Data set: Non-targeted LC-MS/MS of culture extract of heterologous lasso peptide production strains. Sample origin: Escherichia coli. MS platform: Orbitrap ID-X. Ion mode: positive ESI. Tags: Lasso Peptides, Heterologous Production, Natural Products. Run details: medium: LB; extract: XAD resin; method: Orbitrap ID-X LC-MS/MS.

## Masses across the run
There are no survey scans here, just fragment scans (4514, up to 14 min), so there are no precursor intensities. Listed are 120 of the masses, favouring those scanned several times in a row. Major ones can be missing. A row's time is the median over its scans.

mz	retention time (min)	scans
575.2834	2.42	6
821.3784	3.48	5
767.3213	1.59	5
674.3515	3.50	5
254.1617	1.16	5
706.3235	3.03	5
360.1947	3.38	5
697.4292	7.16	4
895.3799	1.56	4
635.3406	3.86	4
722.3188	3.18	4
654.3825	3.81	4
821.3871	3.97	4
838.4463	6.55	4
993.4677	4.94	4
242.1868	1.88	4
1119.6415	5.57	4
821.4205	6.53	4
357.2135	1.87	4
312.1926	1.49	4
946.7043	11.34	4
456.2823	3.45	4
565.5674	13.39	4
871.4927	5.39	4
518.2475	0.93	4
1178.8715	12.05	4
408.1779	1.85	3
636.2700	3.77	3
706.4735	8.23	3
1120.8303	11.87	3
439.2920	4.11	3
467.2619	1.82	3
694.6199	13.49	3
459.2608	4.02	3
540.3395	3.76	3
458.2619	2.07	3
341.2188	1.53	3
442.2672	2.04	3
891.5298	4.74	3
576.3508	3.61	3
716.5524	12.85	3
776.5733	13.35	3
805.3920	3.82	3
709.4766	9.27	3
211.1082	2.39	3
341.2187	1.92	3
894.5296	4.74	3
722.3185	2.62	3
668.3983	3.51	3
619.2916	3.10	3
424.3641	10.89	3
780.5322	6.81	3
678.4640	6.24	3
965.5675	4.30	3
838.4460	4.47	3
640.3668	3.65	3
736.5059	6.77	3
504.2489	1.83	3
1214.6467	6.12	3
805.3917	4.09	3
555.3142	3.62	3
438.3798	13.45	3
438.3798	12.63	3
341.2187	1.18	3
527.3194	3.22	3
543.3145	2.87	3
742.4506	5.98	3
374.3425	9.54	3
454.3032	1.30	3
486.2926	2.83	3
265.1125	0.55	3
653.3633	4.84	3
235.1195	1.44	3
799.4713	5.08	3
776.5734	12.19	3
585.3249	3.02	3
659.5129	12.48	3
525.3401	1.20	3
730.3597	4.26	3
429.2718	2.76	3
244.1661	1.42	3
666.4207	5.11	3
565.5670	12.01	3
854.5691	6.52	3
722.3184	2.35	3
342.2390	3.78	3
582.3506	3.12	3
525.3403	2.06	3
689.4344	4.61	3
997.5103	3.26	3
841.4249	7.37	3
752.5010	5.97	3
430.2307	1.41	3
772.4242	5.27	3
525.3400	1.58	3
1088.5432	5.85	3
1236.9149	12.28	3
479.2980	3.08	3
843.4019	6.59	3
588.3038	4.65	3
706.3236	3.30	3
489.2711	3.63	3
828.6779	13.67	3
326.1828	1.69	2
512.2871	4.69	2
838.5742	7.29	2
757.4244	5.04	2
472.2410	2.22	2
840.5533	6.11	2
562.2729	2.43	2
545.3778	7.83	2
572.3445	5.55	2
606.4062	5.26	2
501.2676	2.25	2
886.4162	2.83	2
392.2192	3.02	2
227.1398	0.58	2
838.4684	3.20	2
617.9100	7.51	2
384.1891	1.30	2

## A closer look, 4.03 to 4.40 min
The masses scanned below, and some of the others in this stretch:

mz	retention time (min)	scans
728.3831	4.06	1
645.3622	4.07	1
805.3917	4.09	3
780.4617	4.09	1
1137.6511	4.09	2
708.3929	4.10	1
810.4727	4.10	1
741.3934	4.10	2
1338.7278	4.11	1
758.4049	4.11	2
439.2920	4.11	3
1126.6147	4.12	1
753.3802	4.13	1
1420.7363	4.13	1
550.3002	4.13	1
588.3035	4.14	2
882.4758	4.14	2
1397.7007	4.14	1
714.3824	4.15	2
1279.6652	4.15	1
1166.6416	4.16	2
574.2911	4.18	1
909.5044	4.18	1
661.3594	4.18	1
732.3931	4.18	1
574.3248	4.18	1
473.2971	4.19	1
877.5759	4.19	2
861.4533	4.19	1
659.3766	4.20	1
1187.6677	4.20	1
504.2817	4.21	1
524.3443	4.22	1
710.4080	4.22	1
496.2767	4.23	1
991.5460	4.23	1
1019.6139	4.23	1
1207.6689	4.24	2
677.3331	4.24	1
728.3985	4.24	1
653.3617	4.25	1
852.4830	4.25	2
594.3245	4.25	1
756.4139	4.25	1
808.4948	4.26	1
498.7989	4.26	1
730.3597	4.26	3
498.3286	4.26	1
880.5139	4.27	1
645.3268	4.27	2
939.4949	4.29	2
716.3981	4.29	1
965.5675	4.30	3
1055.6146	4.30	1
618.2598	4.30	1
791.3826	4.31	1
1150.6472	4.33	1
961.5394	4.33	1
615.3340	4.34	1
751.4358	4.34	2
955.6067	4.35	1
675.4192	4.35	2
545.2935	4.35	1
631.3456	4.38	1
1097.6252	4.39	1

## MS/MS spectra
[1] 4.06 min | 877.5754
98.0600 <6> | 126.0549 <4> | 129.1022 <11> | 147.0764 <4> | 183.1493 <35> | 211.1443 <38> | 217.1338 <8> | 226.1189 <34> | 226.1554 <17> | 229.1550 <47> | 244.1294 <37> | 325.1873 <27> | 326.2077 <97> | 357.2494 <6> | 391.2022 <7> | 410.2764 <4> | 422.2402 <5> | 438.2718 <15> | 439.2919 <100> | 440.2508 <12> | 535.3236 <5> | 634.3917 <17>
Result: Best ion formula, uncertain: C44H77N8O10+. This ion alone may not settle the call. Confidence 0.68.
Peaks: 98.0600: C5H8NO+; 129.1022: C6H13N2O+; 183.1493: C10H19N2O+; 211.1443: C11H19N2O2+; 217.1338: C13H17N2O+; 226.1189: C10H16N3O3+; 226.1554: C11H20N3O2+; 229.1550: C11H21N2O3+; 244.1294: C10H18N3O4+; 357.2494: C17H33N4O4+; 634.3917: C31H52N7O7+

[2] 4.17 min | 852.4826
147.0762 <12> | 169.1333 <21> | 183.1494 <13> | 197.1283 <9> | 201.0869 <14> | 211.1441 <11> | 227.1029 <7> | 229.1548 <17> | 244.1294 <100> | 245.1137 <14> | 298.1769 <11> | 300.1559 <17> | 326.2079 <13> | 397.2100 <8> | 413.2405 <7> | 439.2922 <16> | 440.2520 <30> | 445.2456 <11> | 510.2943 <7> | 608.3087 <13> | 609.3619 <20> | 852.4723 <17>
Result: Best ion formula, uncertain: C39H66N9O12+. This scan alone may not settle the call. Confidence 0.73.
Peaks: 147.0762: C5H11N2O3+; 169.1333: C9H17N2O+; 183.1494: C10H19N2O+; 197.1283: C10H17N2O2+; 201.0869: C8H13N2O4+; 211.1441: C11H19N2O2+; 227.1029: C10H15N2O4+; 229.1548: C11H21N2O3+; 244.1294: C10H18N3O4+; 608.3087: C31H46NO11+

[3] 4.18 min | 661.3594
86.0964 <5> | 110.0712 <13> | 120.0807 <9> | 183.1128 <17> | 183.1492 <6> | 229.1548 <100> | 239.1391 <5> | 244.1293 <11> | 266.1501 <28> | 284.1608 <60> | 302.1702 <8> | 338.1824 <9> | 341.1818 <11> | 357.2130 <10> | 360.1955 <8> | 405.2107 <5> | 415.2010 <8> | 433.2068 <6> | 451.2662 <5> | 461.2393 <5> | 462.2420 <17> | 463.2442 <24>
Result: Small ions: 120.0807 C8H10N+, 110.0712 C5H8N3+, 86.0964 C5H12N+. No confident formula. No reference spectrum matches.

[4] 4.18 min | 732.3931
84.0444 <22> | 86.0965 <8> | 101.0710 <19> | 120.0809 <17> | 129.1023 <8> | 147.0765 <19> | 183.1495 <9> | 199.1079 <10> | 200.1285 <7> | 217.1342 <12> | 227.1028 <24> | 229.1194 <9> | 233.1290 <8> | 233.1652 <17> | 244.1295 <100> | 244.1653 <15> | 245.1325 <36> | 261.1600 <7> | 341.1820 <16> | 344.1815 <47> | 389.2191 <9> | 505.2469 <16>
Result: Tentatively CC(C)CC(NC(=O)C(NC(=O)C1CCCN1C(=O)C(N)CCC(=O)O)C(C)C)C(=O)NCC(=O)N1CCCC1C(=O)NC(C(=O)O)C(C)C or a related isomer (C33H55N7O10, [M+Na]+). This ion alone may not settle the call. Confidence 0.52.
Peaks: 84.0444: C4H6NO+; 86.0965: C5H12N+; 101.0710: C4H9N2O+; 120.0809: C8H10N+; 129.1023: C6H13N2O+; 147.0765: C5H11N2O3+; 183.1495: C10H19N2O+; 199.1079: C9H15N2O3+; 200.1285: C10H18NO3+; 217.1342: C13H17N2O+; 227.1028: C10H15N2O4+; 233.1290: C13H17N2O2+; 233.1652: C14H21N2O+; 244.1295: C10H18N3O4+; 244.1653: C11H22N3O3+; 261.1600: C15H21N2O2+

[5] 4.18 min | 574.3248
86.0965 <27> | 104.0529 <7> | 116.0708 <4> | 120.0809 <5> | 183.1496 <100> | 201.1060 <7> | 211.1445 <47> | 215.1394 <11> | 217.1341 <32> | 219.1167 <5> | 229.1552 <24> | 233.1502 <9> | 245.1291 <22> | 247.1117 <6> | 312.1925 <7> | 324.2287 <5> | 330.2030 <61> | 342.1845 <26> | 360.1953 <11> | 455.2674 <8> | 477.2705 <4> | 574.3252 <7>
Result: Small ions: 120.0809 C8H10N+, 86.0965 C5H12N+. No confident formula. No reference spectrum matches.

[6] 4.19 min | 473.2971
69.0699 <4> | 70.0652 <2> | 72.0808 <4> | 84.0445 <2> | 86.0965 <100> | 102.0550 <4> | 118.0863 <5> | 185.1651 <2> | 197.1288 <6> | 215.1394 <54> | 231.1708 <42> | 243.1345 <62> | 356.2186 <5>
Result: Ion C22H41N4O7+, likely [M+H]+ of C22H40N4O7; structure open. Confidence 0.98.
Peaks: 72.0808: C4H10N+; 86.0965: C5H12N+; 102.0550: C4H8NO2+; 118.0863: C5H12NO2+; 197.1288: C10H17N2O2+; 215.1394: C10H19N2O3+; 231.1708: C11H23N2O3+; 243.1345: C11H19N2O4+; 356.2186: C17H30N3O5+

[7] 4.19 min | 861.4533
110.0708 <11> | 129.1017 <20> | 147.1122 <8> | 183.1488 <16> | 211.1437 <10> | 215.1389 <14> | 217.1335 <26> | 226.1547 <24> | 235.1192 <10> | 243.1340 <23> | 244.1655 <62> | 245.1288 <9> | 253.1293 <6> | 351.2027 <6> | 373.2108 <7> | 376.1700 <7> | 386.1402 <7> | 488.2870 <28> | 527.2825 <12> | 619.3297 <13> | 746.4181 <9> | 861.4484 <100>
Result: Small ions: 147.1122 C6H15N2O2+, 110.0708 C5H8N3+. No confident formula. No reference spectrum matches.

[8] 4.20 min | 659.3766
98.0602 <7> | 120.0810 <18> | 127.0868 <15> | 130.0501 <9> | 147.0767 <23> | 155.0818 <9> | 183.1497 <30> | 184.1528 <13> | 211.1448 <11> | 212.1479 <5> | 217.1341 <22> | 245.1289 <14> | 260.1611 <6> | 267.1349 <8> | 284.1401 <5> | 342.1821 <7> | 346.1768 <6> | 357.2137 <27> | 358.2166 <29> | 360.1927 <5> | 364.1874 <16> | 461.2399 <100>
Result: Small ions: 155.0818 C7H11N2O2+, 147.0767 C5H11N2O3+, 130.0501 C5H8NO3+, 127.0868 C6H11N2O+, 120.0810 C8H10N+, 98.0602 C5H8NO+. Candidate ion formulas, none certain: C32H55N2O12+ 0.23. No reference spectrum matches.

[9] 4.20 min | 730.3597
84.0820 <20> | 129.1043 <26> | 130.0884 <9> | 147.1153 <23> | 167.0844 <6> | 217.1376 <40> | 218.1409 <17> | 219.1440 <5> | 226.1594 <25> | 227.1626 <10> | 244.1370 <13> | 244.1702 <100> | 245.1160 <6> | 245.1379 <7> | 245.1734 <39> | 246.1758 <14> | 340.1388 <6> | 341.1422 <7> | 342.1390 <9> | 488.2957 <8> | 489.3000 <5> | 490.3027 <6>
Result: Ion C35H52N7O8S+, likely [M+H]+ of C35H51N7O8S; structure open. This scan alone may not settle the call. Confidence 0.82.
Peaks: 167.0844: C5H15N2O2S+; 217.1376: C10H21N2OS+; 226.1594: C16H20N+; 244.1702: C16H22NO+; 245.1379: C12H21O5+; 342.1390: C17H20N5OS+
Candidates for C35H51N7O8S [M+H]+, with the chance of each: CSCCC(NC(=O)C1CCC(=O)N1)C(=O)N1CCCC1C(=O)NC(Cc1ccccc1)C(=O)N1CCCC1C(=O)NC(CCCCN)C(=O)O (in silico): 16%; not listed: 84%

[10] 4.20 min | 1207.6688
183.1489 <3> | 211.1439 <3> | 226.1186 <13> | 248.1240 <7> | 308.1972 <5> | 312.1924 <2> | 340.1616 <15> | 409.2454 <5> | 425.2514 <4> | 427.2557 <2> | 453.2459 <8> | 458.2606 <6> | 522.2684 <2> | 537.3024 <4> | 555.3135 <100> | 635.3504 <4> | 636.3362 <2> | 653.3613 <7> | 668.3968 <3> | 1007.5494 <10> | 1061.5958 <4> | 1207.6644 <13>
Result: Best ion formula, uncertain: C54H91N14O17+. Much of the strong signal is not assigned to this ion.

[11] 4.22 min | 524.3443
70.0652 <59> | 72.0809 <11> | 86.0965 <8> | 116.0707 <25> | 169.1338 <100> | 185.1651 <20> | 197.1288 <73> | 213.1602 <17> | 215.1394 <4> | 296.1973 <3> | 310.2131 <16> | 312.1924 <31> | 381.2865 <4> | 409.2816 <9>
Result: Ion C26H46N5O6+, likely [M+H]+ of C26H45N5O6; structure open. Confidence 1.00. Class: Polypeptides.
Peaks: 70.0652: C4H8N+; 72.0809: C4H10N+; 86.0965: C5H12N+; 116.0707: C5H10NO2+; 169.1338: C9H17N2O+; 185.1651: C10H21N2O+; 197.1288: C10H17N2O2+; 213.1602: C11H21N2O2+; 310.2131: C16H28N3O3+; 312.1924: C15H26N3O4+; 381.2865: C20H37N4O3+; 409.2816: C21H37N4O4+
Candidates for C26H45N5O6 [M+H]+, with the chance of each: CC(C)CC(NC(=O)C(N)C(C)C)C(=O)N1CCCC1C(=O)NC(C(=O)N1CCCC1C(=O)O)C(C)C: 57%; CCC(C)C(NC(=O)C(N)C(C)C)C(=O)N1CCCC1C(=O)NC(C(=O)N1CCCC1C(=O)O)C(C)C (in silico): 3%; not listed: 40%

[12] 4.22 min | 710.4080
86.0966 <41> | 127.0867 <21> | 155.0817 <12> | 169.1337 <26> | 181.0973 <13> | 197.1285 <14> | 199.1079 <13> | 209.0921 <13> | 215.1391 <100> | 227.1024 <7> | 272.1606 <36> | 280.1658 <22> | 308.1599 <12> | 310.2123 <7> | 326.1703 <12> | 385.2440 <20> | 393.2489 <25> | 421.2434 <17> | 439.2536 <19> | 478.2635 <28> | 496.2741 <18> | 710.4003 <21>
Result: Tentatively CC(C)CC(NC(=O)C(NC(=O)C1CCCN1C(=O)C(N)CCC(=O)O)C(C)C)C(=O)NCC(=O)N1CCCC1C(=O)NC(C(=O)O)C(C)C or a related isomer (C33H55N7O10, [M+H]+). Confidence 0.60.
Peaks: 86.0966: C5H12N+; 127.0867: C6H11N2O+; 155.0817: C7H11N2O2+; 169.1337: C9H17N2O+; 181.0973: C9H13N2O2+; 197.1285: C10H17N2O2+; 199.1079: C9H15N2O3+; 209.0921: C10H13N2O3+; 215.1391: C10H19N2O3+; 227.1024: C10H15N2O4+; 272.1606: C12H22N3O4+; 280.1658: C14H22N3O3+; 308.1599: C15H22N3O4+; 310.2123: C16H28N3O3+; 326.1703: C15H24N3O5+; 496.2741: C18H38N7O9+

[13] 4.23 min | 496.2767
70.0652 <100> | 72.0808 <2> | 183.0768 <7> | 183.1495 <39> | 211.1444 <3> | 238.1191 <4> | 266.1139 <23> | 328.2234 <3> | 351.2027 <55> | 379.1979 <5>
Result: Ion C23H38N5O7+, likely [M+H]+ of C23H37N5O7; structure open. Confidence 0.94. Class: Polypeptides.
Peaks: 70.0652: C4H8N+; 183.0768: C8H11N2O3+; 183.1495: C10H19N2O+; 238.1191: C11H16N3O3+; 266.1139: C12H16N3O4+; 351.2027: C17H27N4O4+; 379.1979: C18H27N4O5+
Candidates for C23H37N5O7 [M+H]+, with the chance of each: CCC(C)C(NC(=O)C1CCCN1C(=O)CNC(=O)C1CCC(=O)N1)C(=O)NC(C(=O)O)C(C)C (in silico): 8%; CC(C)CC(NC(=O)C1CCCN1C(=O)CNC(=O)C1CCC(=O)N1)C(=O)NC(C(=O)O)C(C)C (in silico): 6%; not listed: 86%

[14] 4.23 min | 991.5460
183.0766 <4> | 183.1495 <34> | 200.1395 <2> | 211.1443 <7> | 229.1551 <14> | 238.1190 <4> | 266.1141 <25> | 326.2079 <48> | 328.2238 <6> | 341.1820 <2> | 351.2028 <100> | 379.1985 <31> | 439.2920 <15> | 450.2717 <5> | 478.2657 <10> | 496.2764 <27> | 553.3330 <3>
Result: Elutes with scan 13, and the two masses fit one molecule, C23H37N5O7, as [M+H]+ there and [2M+H]+ here. The ion is then C46H75N10O14+.
Peaks: 183.0766: C8H11N2O3+; 183.1495: C10H19N2O+; 211.1443: C11H19N2O2+; 229.1551: C11H21N2O3+; 238.1190: C11H16N3O3+
Candidates for C23H37N5O7 [2M+H]+, with the chance of each: CCC(C)C(NC(=O)C1CCCN1C(=O)CNC(=O)C1CCC(=O)N1)C(=O)NC(C(=O)O)C(C)C (in silico): 10%; not listed: 90%

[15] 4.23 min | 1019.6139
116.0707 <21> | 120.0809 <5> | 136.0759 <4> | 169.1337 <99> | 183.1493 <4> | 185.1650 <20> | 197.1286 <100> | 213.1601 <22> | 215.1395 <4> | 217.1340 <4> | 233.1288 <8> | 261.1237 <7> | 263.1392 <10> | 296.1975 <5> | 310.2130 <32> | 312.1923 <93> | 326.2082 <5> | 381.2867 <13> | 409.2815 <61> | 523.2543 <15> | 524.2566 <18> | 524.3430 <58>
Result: Small ions: 169.1337 C9H17N2O+, 120.0809 C8H10N+, 116.0707 C5H10NO2+. No confident formula. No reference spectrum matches.

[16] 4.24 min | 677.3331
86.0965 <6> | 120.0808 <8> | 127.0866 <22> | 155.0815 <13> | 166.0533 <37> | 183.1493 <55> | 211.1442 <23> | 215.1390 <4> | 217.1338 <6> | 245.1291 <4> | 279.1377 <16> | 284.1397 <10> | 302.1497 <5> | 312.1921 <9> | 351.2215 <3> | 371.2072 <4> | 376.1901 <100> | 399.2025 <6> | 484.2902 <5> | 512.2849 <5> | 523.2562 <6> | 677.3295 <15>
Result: Small ions: 155.0815 C7H11N2O2+, 127.0866 C6H11N2O+, 120.0808 C8H10N+, 86.0965 C5H12N+. No confident formula. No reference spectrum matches.

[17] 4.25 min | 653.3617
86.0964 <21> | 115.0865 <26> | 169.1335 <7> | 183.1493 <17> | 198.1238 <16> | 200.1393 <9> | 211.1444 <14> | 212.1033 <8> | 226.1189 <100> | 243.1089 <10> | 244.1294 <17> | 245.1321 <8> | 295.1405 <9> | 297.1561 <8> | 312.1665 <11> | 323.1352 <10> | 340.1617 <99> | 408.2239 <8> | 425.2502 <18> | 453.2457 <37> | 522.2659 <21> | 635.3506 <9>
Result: Ion C29H49N8O9+, likely [M+H]+ of C29H48N8O9; structure open. Confidence 0.97. Class: Carboxylic acids and derivatives.
Peaks: 86.0964: C5H12N+; 115.0865: C5H11N2O+; 169.1335: C9H17N2O+; 183.1493: C10H19N2O+; 198.1238: C9H16N3O2+; 200.1393: C9H18N3O2+; 211.1444: C11H19N2O2+; 212.1033: C9H14N3O3+; 226.1189: C10H16N3O3+; 243.1089: C9H15N4O4+; 244.1294: C10H18N3O4+; 453.2457: C20H33N6O6+; 522.2659: C23H36N7O7+; 635.3506: C29H47N8O8+

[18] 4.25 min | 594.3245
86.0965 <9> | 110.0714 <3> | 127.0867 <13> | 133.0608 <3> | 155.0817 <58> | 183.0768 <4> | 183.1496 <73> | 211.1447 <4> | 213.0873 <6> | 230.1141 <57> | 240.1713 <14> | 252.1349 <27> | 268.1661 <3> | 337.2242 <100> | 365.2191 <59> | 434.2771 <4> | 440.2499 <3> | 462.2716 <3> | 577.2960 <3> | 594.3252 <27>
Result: Tentatively CCC(C)C(NC(=O)C1CCCN1C(=O)CNC(=O)C1CCCN1)C(=O)N1CCCC1C(=O)NC(CC(N)=O)C(=O)O or a related isomer (C27H43N7O8, [M+H]+). Confidence 0.52.
Peaks: 86.0965: C5H12N+; 127.0867: C6H11N2O+; 155.0817: C7H11N2O2+; 183.1496: C10H19N2O+; 213.0873: C9H13N2O4+; 240.1713: C12H22N3O2+; 252.1349: C12H18N3O3+; 337.2242: C17H29N4O3+; 365.2191: C18H29N4O4+; 594.3252: precursor
Candidates for C27H43N7O8 [M+H]+, with the chance of each: CCC(C)C(NC(=O)C1CCCN1C(=O)CNC(=O)C1CCCN1)C(=O)N1CCCC1C(=O)NC(CC(N)=O)C(=O)O: 40%; CC(C)CC(NC(=O)C1CCCN1C(=O)CNC(=O)C1CCCN1)C(=O)N1CCCC1C(=O)NC(CC(N)=O)C(=O)O (in silico): 4%; not listed: 56%

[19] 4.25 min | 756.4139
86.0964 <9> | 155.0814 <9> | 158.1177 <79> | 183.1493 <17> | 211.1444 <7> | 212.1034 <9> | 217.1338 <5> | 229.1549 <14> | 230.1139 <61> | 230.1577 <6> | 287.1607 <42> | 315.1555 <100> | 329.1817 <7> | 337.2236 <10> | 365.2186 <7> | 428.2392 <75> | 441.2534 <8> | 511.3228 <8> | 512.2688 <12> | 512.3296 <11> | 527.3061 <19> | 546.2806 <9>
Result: Small ions: 158.1177 C8H16NO2+, 155.0814 C7H11N2O2+, 86.0964 C5H12N+. No confident formula. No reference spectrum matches.

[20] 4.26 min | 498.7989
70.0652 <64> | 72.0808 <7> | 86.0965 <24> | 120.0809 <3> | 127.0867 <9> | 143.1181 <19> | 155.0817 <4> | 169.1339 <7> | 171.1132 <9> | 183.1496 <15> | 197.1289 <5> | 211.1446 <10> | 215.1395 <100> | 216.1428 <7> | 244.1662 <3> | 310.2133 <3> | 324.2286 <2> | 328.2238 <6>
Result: Small ions: 171.1132 C8H15N2O2+, 169.1339 C9H17N2O+, 143.1181 C7H15N2O+, 127.0867 C6H11N2O+, 86.0965 C5H12N+, 72.0808 C4H10N+, 70.0652 C4H8N+. No confident formula. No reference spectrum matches.

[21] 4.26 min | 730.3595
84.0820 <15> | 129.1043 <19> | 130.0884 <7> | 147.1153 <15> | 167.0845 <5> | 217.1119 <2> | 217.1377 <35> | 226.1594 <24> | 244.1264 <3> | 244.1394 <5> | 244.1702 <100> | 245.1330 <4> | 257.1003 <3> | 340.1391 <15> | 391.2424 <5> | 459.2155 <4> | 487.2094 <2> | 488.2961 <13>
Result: Ion C35H52N7O8S+, likely [M+H]+ of C35H51N7O8S; structure open. Confidence 0.89.
Peaks: 167.0845: C5H15N2O2S+; 217.1377: C10H21N2OS+; 226.1594: C16H20N+; 244.1702: C16H22NO+
Candidates for C35H51N7O8S [M+H]+, with the chance of each: CSCCC(NC(=O)C1CCC(=O)N1)C(=O)N1CCCC1C(=O)NC(Cc1ccccc1)C(=O)N1CCCC1C(=O)NC(CCCCN)C(=O)O (in silico): 20%; not listed: 80%

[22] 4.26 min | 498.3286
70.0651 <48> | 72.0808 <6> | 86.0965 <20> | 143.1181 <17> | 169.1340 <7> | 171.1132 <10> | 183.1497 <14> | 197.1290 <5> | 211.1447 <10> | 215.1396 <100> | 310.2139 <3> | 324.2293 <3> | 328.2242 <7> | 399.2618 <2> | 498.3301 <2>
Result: Ion C24H44N5O6+, likely [M+H]+ of C24H43N5O6; structure open. Confidence 0.78.
Peaks: 70.0651: C4H8N+; 72.0808: C4H10N+; 86.0965: C5H12N+; 143.1181: C7H15N2O+; 169.1340: C9H17N2O+; 171.1132: C8H15N2O2+; 183.1497: C10H19N2O+; 197.1290: C10H17N2O2+; 211.1447: C11H19N2O2+; 215.1396: C10H19N2O3+; 328.2242: C16H30N3O4+; 498.3301: precursor

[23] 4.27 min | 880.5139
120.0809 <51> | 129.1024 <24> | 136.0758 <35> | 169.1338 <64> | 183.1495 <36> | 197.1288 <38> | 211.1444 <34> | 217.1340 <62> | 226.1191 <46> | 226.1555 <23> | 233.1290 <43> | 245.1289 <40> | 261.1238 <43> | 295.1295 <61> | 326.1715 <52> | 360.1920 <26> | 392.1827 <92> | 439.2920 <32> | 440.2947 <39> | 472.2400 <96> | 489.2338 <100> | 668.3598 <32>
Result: Small ions: 169.1338 C9H17N2O+, 136.0758 C8H10NO+, 129.1024 C6H13N2O+, 120.0809 C8H10N+. No confident formula. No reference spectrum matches.

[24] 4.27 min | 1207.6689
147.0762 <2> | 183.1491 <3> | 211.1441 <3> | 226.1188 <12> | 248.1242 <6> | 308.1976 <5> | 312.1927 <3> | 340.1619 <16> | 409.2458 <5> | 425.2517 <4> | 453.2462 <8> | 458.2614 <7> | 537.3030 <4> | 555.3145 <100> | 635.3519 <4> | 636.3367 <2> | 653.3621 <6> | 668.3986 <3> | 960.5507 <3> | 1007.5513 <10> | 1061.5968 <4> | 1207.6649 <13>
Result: Best ion formula, uncertain: C54H91N14O17+. Much of the strong signal is not assigned to this ion.

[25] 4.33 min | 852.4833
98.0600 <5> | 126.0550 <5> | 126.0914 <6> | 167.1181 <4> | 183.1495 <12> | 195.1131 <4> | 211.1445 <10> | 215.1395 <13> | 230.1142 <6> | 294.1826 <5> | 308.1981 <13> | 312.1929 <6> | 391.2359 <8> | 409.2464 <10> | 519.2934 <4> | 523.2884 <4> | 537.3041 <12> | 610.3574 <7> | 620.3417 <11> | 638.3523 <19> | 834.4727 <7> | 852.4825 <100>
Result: Ion C39H66N9O12+, likely [M+H]+ of C39H65N9O12; structure open. Confidence 0.71.
Peaks: 98.0600: C5H8NO+; 126.0550: C6H8NO2+; 126.0914: C7H12NO+; 167.1181: C9H15N2O+; 183.1495: C10H19N2O+; 195.1131: C10H15N2O2+; 211.1445: C11H19N2O2+; 215.1395: C10H19N2O3+; 308.1981: C16H26N3O3+; 834.4727: C39H64N9O11+; 852.4825: precursor

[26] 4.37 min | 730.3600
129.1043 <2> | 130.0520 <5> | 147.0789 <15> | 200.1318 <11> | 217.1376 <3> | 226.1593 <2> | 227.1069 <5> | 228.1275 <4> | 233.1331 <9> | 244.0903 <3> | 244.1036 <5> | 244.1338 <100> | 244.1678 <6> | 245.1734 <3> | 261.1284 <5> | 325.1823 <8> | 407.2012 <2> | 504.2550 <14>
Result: Ion C35H52N7O8S+, likely [M+H]+ of C35H51N7O8S; structure open. This scan alone may not settle the call. Confidence 0.88.
Peaks: 147.0789: C8H9N3+•; 200.1318: C13H16N2+•; 228.1275: C9H18N5S+; 233.1331: C18H17+; 261.1284: C19H17O+
Candidates for C35H51N7O8S [M+H]+, with the chance of each: CSCCC(NC(=O)C1CCC(=O)N1)C(=O)N1CCCC1C(=O)NC(Cc1ccccc1)C(=O)N1CCCC1C(=O)NC(CCCCN)C(=O)O (in silico): 19%; not listed: 81%

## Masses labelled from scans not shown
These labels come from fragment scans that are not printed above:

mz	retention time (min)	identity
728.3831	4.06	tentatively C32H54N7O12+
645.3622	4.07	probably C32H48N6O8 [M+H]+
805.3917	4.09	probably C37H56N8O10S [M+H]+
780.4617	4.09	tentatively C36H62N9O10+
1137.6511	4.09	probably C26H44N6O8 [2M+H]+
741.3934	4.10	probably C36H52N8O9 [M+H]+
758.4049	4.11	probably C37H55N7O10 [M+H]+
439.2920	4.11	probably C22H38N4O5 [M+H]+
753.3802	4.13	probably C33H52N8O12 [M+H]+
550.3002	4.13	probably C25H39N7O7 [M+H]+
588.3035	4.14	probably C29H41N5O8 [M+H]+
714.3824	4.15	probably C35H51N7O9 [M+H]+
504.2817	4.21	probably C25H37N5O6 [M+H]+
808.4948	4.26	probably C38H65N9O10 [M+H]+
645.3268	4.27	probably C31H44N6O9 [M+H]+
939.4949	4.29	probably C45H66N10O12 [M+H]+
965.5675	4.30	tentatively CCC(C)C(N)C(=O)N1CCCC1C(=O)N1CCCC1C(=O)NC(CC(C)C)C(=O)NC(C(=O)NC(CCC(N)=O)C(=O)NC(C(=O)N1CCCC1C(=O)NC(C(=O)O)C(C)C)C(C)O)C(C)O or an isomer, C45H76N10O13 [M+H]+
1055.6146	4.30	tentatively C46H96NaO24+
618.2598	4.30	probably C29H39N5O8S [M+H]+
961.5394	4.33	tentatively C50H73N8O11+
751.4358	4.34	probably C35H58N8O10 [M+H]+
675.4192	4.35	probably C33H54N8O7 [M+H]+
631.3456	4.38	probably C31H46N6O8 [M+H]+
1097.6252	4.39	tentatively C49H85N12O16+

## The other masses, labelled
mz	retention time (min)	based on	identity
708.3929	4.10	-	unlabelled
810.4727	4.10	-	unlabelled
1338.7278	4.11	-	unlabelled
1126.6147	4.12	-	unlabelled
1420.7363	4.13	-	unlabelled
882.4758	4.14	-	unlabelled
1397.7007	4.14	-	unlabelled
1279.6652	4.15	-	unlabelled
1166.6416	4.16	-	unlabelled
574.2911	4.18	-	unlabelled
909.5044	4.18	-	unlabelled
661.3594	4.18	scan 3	unlabelled
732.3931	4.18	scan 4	tentatively CC(C)CC(NC(=O)C(NC(=O)C1CCCN1C(=O)C(N)CCC(=O)O)C(C)C)C(=O)NCC(=O)N1CCCC1C(=O)NC(C(=O)O)C(C)C or an isomer, C33H55N7O10 [M+Na]+
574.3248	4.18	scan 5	unlabelled
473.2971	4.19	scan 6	probably C22H40N4O7 [M+H]+
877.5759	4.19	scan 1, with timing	probably [2M+H]+ of the molecule that gives 439.2920 (C22H38N4O5)
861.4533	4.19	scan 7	unlabelled
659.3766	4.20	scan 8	unlabelled
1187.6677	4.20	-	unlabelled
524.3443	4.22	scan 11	probably C26H45N5O6 [M+H]+
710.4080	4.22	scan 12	tentatively CC(C)CC(NC(=O)C(NC(=O)C1CCCN1C(=O)C(N)CCC(=O)O)C(C)C)C(=O)NCC(=O)N1CCCC1C(=O)NC(C(=O)O)C(C)C or an isomer, C33H55N7O10 [M+H]+
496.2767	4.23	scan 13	probably C23H37N5O7 [M+H]+
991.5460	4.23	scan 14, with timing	probably [2M+H]+ of the molecule that gives 496.2767 (C23H37N5O7)
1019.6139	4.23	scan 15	unlabelled
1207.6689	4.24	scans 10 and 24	tentatively C54H91N14O17+ (the spectrum may be mixed)
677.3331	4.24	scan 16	unlabelled
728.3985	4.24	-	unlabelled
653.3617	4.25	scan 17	probably C29H48N8O9 [M+H]+
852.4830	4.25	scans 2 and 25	probably C39H65N9O12 [M+H]+
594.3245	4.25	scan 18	tentatively CCC(C)C(NC(=O)C1CCCN1C(=O)CNC(=O)C1CCCN1)C(=O)N1CCCC1C(=O)NC(CC(N)=O)C(=O)O or an isomer, C27H43N7O8 [M+H]+
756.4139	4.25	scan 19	unlabelled
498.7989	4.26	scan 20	unlabelled
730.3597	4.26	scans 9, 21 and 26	probably C35H51N7O8S [M+H]+
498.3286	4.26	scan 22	probably C24H43N5O6 [M+H]+
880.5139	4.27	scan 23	unlabelled
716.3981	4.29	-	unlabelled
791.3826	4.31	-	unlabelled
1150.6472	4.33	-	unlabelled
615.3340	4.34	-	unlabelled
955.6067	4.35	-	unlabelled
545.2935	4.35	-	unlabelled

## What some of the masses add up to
- At 4.11 min, 2 masses probably come from one molecule, C22H38N4O5: 439.2920 [M+H]+ and 877.5759 [2M+H]+.
- At 4.23 min, 2 masses probably come from one molecule, C23H37N5O7: 496.2767 [M+H]+ and 991.5460 [2M+H]+.